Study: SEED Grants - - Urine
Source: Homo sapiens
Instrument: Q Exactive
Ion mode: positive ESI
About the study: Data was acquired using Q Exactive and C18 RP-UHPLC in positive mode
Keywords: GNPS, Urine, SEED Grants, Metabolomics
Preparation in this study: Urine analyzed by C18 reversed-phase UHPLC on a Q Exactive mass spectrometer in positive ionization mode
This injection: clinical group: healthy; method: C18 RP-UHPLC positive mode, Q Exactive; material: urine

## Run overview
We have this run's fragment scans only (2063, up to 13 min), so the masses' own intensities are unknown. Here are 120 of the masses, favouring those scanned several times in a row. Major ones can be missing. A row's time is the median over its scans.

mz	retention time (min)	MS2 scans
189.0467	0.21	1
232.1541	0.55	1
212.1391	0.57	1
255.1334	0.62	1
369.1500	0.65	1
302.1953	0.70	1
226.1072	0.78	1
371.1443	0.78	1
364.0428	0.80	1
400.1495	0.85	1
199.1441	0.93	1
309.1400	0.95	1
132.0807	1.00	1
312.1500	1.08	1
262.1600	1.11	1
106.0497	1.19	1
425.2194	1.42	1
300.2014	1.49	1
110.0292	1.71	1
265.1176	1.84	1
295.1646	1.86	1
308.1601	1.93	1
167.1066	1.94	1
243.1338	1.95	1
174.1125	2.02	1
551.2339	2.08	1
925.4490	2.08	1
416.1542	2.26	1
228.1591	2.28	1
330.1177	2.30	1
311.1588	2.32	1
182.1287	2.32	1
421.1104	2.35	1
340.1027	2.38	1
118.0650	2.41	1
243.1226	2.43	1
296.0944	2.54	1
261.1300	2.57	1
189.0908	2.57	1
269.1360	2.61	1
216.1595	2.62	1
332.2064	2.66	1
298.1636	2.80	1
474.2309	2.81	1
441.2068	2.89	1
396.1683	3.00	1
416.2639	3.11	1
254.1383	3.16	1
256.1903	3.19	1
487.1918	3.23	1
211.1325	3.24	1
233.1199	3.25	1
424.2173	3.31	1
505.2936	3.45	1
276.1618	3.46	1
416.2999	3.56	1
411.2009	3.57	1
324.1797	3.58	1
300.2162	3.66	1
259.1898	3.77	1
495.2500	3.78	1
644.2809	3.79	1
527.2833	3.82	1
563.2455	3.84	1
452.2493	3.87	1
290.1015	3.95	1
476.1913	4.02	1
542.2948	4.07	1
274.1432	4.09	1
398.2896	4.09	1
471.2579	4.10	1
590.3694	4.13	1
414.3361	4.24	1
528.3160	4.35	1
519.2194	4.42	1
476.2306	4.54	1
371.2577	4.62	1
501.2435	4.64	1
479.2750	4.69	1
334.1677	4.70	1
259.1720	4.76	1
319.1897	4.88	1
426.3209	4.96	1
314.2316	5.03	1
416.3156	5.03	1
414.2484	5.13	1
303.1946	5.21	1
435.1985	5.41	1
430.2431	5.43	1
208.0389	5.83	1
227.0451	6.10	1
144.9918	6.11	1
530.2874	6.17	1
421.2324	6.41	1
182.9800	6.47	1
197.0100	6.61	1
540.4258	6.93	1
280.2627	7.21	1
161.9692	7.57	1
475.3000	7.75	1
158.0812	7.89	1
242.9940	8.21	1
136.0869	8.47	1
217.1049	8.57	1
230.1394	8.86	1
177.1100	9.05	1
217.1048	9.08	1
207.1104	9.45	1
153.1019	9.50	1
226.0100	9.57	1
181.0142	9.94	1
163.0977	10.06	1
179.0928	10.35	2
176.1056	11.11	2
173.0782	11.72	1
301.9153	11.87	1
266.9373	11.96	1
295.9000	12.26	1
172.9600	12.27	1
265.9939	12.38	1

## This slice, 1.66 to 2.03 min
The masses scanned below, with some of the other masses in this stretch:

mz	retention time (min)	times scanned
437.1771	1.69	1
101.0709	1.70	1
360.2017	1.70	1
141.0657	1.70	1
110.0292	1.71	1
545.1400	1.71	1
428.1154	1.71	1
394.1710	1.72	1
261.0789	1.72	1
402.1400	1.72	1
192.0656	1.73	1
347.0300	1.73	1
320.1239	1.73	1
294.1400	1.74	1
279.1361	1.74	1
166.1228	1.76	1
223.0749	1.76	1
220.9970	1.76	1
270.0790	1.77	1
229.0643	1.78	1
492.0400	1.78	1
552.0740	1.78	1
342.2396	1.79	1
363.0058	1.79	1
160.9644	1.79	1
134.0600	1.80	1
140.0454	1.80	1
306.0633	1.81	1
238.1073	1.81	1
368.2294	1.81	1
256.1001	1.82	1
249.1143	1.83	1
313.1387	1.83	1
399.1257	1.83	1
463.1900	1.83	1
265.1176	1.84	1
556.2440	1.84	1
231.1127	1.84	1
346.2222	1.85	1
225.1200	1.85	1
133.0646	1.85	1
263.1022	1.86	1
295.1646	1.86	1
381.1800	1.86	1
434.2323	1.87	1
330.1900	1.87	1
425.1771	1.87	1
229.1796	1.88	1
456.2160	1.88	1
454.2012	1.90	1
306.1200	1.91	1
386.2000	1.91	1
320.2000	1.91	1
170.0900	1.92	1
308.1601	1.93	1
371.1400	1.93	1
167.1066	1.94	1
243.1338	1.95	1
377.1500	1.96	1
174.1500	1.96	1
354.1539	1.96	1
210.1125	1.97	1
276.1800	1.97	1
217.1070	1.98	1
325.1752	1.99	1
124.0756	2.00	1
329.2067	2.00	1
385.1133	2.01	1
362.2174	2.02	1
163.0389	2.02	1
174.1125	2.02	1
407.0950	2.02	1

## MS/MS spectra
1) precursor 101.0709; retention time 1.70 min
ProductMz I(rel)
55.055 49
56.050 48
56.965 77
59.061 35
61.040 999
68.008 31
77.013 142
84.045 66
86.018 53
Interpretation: Likely formula C4H8N2O ([M+H]+, ion C4H9N2O+). Estimated probability 0.91.
Assigned peaks: 84.045 C4H6NO+ (NH3 lost) | 56.050 C3H6N+ (CH3NO lost)

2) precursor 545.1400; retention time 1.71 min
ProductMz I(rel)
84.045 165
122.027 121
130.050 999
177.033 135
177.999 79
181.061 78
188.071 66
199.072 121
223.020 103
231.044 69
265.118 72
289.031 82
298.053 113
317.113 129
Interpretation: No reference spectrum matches. No confident formula. Fragments with one fitting formula: 130.050 C5H8NO3+, 84.045 C4H6NO+. Possible markers: 84.045 (glutamate or glutamine fragment).

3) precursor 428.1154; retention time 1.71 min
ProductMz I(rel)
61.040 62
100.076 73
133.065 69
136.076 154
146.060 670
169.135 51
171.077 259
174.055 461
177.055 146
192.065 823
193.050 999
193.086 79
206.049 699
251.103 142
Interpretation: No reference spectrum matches. Candidate ion formulas, none certain: C14H26N3O8S2+ 0.31. Fragments with one fitting formula: 171.077 C7H11N2O3+, 136.076 C8H10NO+, 100.076 C5H10NO+. Possible markers: 136.076 (tyrosine immonium).

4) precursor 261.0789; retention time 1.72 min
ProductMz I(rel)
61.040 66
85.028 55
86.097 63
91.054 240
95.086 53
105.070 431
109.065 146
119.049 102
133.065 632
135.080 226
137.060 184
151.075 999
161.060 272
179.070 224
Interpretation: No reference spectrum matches. Candidate ion formulas, none certain: C11H17O5S+ 0.36. Fragments with one fitting formula: 137.060 C8H9O2+, 135.080 C9H11O+, 109.065 C7H9O+, 105.070 C8H9+, 95.086 C7H11+, 91.054 C7H7+, 85.028 C4H5O2+. Possible markers: 91.054 (benzyl or tropylium).

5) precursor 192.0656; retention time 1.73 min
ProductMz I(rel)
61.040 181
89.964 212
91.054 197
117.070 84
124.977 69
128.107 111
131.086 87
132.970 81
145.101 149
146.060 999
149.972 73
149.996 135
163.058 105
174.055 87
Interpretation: Likely formula C10H9NO3 ([M+H]+, ion C10H10NO3+). Estimated probability 0.95.
Assigned peaks: 174.055 C10H8NO2+ (H2O lost) | 146.060 C9H8NO+ (CH2O2 lost) | 117.070 C9H9+ (CHNO3 lost) | 91.054 C7H7+

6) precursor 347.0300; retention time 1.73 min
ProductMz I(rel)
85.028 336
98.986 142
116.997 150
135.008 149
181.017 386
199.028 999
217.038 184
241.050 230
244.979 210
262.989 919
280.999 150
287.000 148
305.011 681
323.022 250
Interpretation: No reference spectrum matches. No confident formula. Fragments with one fitting formula: 85.028 C4H5O2+.

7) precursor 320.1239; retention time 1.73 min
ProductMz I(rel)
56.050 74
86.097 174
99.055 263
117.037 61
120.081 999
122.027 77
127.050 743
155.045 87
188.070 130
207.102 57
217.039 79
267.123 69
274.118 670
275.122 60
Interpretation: Likely formula C15H17N3O5 ([M+H]+, ion C15H18N3O5+). Estimated probability 0.88.
Assigned peaks: 274.118 C14H16N3O3+ (CH2O2 lost) | 207.102 C12H15O3+ | 188.070 C11H10NO2+ | 155.045 C6H7N2O3+ | 127.050 C5H7N2O2+ | 120.081 C8H10N+ | 99.055 C4H7N2O+ | 86.097 C5H12N+ | 56.050 C3H6N+

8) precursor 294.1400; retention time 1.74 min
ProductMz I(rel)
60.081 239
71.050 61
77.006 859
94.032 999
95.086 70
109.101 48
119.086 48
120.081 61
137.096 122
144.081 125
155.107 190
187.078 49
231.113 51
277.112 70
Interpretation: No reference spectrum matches. No confident formula. Fragments with one fitting formula: 71.050 C4H7O+, 60.081 C3H10N+.

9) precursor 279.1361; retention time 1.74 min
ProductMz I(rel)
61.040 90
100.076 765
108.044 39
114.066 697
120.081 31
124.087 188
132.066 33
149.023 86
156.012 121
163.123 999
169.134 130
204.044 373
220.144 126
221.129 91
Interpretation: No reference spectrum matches. No confident formula. Fragments with one fitting formula: 169.134 C9H17N2O+, 163.123 C10H15N2+, 124.087 C6H10N3+, 100.076 C5H10NO+.

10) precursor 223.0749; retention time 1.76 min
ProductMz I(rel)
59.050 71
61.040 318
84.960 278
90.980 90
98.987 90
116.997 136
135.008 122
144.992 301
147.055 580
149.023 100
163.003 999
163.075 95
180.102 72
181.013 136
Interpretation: Best ion formula, uncertain: C7H15N2O4S+. This scan alone may not settle the call. Some main peaks are unassigned, so the spectrum may be mixed.

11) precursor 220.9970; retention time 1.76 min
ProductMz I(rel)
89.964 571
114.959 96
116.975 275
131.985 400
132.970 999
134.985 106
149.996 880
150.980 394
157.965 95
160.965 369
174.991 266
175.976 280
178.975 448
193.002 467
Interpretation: Likely inorganic or metal-containing ion. Estimated probability 0.80.

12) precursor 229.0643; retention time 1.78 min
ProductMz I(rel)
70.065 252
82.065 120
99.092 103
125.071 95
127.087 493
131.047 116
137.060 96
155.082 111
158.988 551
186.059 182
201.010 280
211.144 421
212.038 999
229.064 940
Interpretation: Best ion formula, uncertain: C9H13N2O3S+. The call may need more than this one scan. Estimated probability 0.82.
Assigned peaks: 229.064 C9H13N2O3S+ (precursor) | 212.038 C9H10NO3S+ (NH3 lost) | 186.059 C8H12NO2S+ (HNCO lost) | 155.082 C7H11N2O2+ (C2H2OS lost) | 137.060 C8H9O2+ (CH4N2OS lost) | 127.087 C6H11N2O+ | 125.071 C6H9N2O+ | 99.092 C5H11N2+ | 82.065 C5H8N+ | 70.065 C4H8N+

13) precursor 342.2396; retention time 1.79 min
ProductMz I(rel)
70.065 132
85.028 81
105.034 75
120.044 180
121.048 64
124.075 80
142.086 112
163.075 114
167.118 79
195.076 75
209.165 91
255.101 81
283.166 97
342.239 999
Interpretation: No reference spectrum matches. No confident formula. Neutral losses: C3H9N to 283.166. Fragments with one fitting formula: 167.118 C9H15N2O+, 142.086 C7H12NO2+, 124.075 C7H10NO+, 85.028 C4H5O2+, 70.065 C4H8N+. Possible markers: 70.065 (proline immonium).

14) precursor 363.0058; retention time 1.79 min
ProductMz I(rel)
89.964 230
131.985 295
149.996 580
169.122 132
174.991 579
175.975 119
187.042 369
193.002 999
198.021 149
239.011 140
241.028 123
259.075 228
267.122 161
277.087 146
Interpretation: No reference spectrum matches. No confident formula.

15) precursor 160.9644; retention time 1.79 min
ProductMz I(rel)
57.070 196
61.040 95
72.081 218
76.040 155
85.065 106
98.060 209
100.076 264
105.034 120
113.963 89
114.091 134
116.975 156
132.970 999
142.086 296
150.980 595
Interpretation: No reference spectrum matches. No confident formula. Neutral losses: CO to 132.970, CO2 to 116.975.

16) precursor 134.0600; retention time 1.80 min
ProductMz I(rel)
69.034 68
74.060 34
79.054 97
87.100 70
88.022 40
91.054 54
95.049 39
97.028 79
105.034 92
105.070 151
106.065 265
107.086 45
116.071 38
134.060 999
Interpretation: [M+H]+ of C8H7NO; best candidate, uncertain: 2-Oxindole, O=C1Cc2ccccc2N1. Estimated probability 0.58.
Structure candidates for C8H7NO [M+H]+, most likely first: 58% 2-Oxindole, O=C1Cc2ccccc2N1 | 4% 3-prop-2-enylidenepyridin-2-one, C=CC=C1C=CC=NC1=O | 38% something else
Assigned peaks: 134.060 C8H8NO+ (precursor) | 106.065 C7H8N+ (CO lost) | 105.034 C7H5O+ (CH3N lost) | 95.049 C6H7O+ (C2HN lost) | 91.054 C7H7+ (HNCO lost) | 79.054 C6H7+ (C2HNO lost) | 69.034 C4H5O+ (C4H3N lost)

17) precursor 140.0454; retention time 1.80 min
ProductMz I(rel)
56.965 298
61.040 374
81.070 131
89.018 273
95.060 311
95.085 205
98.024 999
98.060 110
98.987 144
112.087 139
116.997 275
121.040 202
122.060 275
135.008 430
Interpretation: Best ion formula, uncertain: C5H6N3O2+. This ion alone may not settle the call. Some main peaks are unassigned, so the spectrum may be mixed.

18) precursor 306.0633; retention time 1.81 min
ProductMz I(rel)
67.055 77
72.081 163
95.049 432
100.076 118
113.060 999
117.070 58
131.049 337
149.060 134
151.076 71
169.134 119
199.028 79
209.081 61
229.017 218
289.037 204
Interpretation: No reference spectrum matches. Candidate ion formulas, none certain: C11H16NO7S+ 0.88. Under C11H16NO7S+: assigned product ions: 289.037 C11H13O7S+, 229.017 C9H9O5S+, 209.081 C11H13O4+, 199.028 C5H11O6S+, 151.076 C9H11O2+, 149.060 C9H9O2+, 131.049 C9H7O+, 117.070 C9H9+, 113.060 C6H9O2+, 100.076 C5H10NO+, 95.049 C6H7O+, 72.081 C4H10N+, 67.055 C5H7+. Neutral losses: NH3 to 289.037.

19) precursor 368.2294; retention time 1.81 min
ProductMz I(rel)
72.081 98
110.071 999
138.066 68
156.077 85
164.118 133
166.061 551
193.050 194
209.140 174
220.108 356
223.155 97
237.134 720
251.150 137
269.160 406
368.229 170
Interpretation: [M+H]+ of C17H29N5O4; a weak lead is CC(C)CC(NC(=O)C(Cc1cnc[nH]1)NC(=O)C(N)C(C)C)C(=O)O or something close to it. Estimated probability 0.52.
Structure candidates for C17H29N5O4 [M+H]+, most likely first: 12% CCC(C)C(NC(=O)C(Cc1cnc[nH]1)NC(=O)C(N)C(C)C)C(=O)O | 12% CC(C)CC(NC(=O)C(Cc1cnc[nH]1)NC(=O)C(N)C(C)C)C(=O)O | 76% something else
Assigned peaks: 368.229 C17H30N5O4+ (precursor) | 269.160 C12H21N4O3+ (C5H9NO lost) | 251.150 C12H19N4O2+ | 237.134 C11H17N4O2+ | 223.155 C11H19N4O+ | 220.108 C11H14N3O2+ | 209.140 C10H17N4O+ | 193.050 C10H9O4+ | 166.061 C7H8N3O2+ | 164.118 C9H14N3+ | 156.077 C6H10N3O2+ | 138.066 C6H8N3O+ | 110.071 C5H8N3+ | 72.081 C4H10N+

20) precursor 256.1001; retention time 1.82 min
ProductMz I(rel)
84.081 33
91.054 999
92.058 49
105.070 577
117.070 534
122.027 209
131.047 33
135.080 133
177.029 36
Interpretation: Likely formula C12H17NO3S ([M+H]+, ion C12H18NO3S+). Estimated probability 0.92.
Structure candidates for C12H17NO3S [M+H]+, most likely first: 16% NC(CSC(CCO)c1ccccc1)C(=O)O (in silico) | 84% something else
Assigned peaks: 135.080 C9H11O+ | 122.027 C3H8NO2S+ | 117.070 C9H9+ | 105.070 C8H9+ | 91.054 C7H7+

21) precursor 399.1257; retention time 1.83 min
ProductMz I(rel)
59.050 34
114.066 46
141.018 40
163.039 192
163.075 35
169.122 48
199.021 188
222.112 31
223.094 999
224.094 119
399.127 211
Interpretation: Likely formula C16H24O10 ([M+Na]+, ion C16H24NaO10+). Estimated probability 0.92.
Assigned peaks: 399.127 C16H24NaO10+ (precursor) | 223.094 C10H16NaO4+ | 199.021 C6H8NaO6+ | 169.122 C10H17O2+ | 163.039 C9H7O3+

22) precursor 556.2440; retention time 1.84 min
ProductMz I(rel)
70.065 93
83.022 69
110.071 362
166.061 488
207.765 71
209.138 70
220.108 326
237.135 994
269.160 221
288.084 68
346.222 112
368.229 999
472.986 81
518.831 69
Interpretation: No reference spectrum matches. No confident formula. Fragments with one fitting formula: 110.071 C5H8N3+, 70.065 C4H8N+. Possible markers: 110.071 (histidine immonium).

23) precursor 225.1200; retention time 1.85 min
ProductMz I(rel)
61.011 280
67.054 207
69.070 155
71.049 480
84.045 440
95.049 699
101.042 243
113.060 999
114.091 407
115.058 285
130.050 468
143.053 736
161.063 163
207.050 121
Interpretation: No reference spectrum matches. No confident formula. Fragments with one fitting formula: 130.050 C5H8NO3+, 114.091 C6H12NO+, 113.060 C6H9O2+, 84.045 C4H6NO+, 71.049 C4H7O+, 69.070 C5H9+, 67.054 C5H7+. Possible markers: 84.045 (glutamate or glutamine fragment).

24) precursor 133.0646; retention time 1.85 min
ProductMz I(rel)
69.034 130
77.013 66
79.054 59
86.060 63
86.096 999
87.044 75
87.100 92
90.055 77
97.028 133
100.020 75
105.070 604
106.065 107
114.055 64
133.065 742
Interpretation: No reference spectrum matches. No confident formula. Neutral losses: CO to 105.070. Fragments with one fitting formula: 105.070 C8H9+, 86.096 C5H12N+, 79.054 C6H7+, 69.034 C4H5O+. Possible markers: 86.096 (leucine or isoleucine immonium).

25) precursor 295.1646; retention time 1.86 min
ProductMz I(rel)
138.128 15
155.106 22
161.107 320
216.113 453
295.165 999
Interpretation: Best ion formula, uncertain: C15H23N2O4+. This scan alone may not settle the call.

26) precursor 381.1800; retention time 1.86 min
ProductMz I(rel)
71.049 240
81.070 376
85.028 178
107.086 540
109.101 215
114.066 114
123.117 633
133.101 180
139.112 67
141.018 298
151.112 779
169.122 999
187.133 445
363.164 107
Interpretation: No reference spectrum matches. Candidate ion formulas, none certain: C22H25N2O4+ 0.65. If right, neutral C22H24N2O4, [M+H]+. Under C22H25N2O4+: assigned ions: 187.133 C10H19O3+, 169.122 C10H17O2+, 151.112 C10H15O+, 141.018 C6H5O4+, 139.112 C9H15O+, 133.101 C10H13+, 123.117 C9H15+, 109.101 C8H13+, 107.086 C8H11+, 85.028 C4H5O2+, 81.070 C6H9+, 71.049 C4H7O+.

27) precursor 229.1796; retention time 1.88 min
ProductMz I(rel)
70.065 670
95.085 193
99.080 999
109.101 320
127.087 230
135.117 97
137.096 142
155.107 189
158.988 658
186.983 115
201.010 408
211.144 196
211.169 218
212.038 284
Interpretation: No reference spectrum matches. No confident formula. Neutral losses: H2O to 211.169. Fragments with one fitting formula: 155.107 C9H15O2+, 109.101 C8H13+, 99.080 C6H11O+, 95.085 C7H11+.

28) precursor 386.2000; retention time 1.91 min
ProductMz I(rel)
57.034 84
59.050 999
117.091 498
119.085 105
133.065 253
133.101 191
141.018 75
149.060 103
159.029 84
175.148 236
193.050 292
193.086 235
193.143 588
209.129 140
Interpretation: Likely formula C15H28O10 ([M+NH4]+, ion C15H32NO10+). Estimated probability 0.94.
Assigned peaks: 193.143 C9H21O4+ | 193.086 C11H13O3+ | 193.050 C10H9O4+ | 175.148 C13H19+ | 159.029 C6H7O5+ | 149.060 C9H9O2+ | 141.018 C6H5O4+ | 133.101 C10H13+ | 133.065 C9H9O+ | 119.085 C9H11+ | 117.091 C6H13O2+ | 59.050 C3H7O+ | 57.034 C3H5O+

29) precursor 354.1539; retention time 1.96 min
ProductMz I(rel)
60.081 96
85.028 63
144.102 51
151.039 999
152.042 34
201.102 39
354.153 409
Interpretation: Composition C17H24NO7+; not identified further. Estimated probability 0.98.
Assigned peaks: 354.153 C17H24NO7+ (precursor) | 151.039 C8H7O3+ | 144.102 C7H14NO2+ | 85.028 C4H5O2+ | 60.081 C3H10N+

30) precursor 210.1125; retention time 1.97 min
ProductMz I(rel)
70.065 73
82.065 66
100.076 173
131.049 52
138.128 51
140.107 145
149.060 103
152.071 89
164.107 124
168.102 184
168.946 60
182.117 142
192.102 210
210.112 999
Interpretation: Composition C11H16NO3+; not identified further. Estimated probability 0.99.
Assigned peaks: 210.112 C11H16NO3+ (precursor) | 192.102 C11H14NO2+ (H2O lost) | 182.117 C10H16NO2+ (CO lost) | 168.102 C9H14NO2+ (C2H2O lost) | 164.107 C10H14NO+ (CH2O2 lost) | 152.071 C8H10NO2+ (C3H6O lost) | 149.060 C9H9O2+ (C2H7NO lost) | 140.107 C8H14NO+ (C3H2O2 lost) | 138.128 C9H16N+ (C2O3 lost) | 131.049 C9H7O+ | 100.076 C5H10NO+ | 82.065 C5H8N+ | 70.065 C4H8N+

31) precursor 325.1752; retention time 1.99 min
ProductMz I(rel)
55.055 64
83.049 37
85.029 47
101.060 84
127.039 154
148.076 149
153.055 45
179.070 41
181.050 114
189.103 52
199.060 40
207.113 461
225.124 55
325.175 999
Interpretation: Best ion formula, uncertain: C16H25N2O5+. The call may need more than this one scan. Estimated probability 0.62.
Assigned peaks: 325.175 C16H25N2O5+ (precursor) | 225.124 C11H17N2O3+ | 207.113 C11H15N2O2+ | 199.060 C9H11O5+ | 189.103 C11H13N2O+ | 181.050 C9H9O4+ | 179.070 C10H11O3+ | 153.055 C8H9O3+ | 148.076 C9H10NO+ | 127.039 C6H7O3+ | 101.060 C5H9O2+ | 85.029 C4H5O2+ | 83.049 C5H7O+ | 55.055 C4H7+

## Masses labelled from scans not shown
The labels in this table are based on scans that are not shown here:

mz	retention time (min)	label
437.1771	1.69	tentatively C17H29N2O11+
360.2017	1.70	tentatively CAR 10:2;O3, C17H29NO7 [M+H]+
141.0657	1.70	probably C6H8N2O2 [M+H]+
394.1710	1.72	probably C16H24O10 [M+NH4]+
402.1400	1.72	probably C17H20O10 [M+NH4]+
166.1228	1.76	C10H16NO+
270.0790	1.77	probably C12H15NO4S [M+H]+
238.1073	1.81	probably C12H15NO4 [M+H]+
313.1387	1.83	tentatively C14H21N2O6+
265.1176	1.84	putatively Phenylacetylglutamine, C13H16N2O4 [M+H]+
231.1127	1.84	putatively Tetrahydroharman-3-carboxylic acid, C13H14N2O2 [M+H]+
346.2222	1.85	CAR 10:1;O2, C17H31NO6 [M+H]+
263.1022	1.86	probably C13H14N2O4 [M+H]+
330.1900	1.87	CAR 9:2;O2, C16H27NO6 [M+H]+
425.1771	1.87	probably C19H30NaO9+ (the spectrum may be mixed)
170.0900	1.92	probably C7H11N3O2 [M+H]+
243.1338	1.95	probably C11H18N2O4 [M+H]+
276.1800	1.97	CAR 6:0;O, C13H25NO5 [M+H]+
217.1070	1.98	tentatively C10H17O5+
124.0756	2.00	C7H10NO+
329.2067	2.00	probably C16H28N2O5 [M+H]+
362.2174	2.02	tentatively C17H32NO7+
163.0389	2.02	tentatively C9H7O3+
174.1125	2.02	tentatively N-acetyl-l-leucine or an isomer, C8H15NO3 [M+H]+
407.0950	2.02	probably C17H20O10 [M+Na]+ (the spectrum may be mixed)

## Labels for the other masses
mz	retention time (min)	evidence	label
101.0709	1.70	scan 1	probably C4H8N2O [M+H]+
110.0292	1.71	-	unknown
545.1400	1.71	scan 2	unknown
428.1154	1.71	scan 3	unknown
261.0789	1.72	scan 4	unknown
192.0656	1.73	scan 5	probably C10H9NO3 [M+H]+
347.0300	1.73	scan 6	unknown
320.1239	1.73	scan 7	probably C15H17N3O5 [M+H]+
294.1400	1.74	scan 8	unknown
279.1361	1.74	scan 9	unknown
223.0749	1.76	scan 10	tentatively C7H15N2O4S+ (the spectrum may be mixed)
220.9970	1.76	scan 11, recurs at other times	probably an inorganic or metal-containing ion (perhaps background, or a peak's tail)
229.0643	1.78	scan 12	tentatively C9H13N2O3S+
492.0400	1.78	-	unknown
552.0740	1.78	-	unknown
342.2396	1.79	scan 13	unknown
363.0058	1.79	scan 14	unknown
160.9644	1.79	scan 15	unknown
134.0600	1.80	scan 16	tentatively 2-Oxindole, C8H7NO [M+H]+
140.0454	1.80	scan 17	tentatively C5H6N3O2+ (the spectrum may be mixed)
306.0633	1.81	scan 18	unknown
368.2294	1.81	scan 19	tentatively CC(C)CC(NC(=O)C(Cc1cnc[nH]1)NC(=O)C(N)C(C)C)C(=O)O or an isomer, C17H29N5O4 [M+H]+
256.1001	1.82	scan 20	probably C12H17NO3S [M+H]+
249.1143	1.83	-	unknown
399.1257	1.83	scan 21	probably C16H24O10 [M+Na]+
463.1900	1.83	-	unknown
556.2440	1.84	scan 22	unknown
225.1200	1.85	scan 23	unknown
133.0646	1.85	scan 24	unknown
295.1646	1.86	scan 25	tentatively C15H23N2O4+
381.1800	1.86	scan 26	unknown
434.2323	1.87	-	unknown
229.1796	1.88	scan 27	unknown
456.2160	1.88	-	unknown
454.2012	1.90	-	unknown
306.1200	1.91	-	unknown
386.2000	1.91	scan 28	probably C15H28O10 [M+NH4]+
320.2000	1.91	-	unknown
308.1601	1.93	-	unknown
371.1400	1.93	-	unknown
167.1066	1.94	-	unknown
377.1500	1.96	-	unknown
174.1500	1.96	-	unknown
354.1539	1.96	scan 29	C17H24NO7+
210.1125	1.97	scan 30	C11H16NO3+
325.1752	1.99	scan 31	tentatively C16H25N2O5+
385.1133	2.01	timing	probably [M+H]+ of the molecule that gives 407.0950 (C17H20O10)

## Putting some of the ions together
- At 2.02 min, 2 masses probably come from one molecule, C17H20O10: 407.0950 [M+Na]+ and 385.1133 [M+H]+.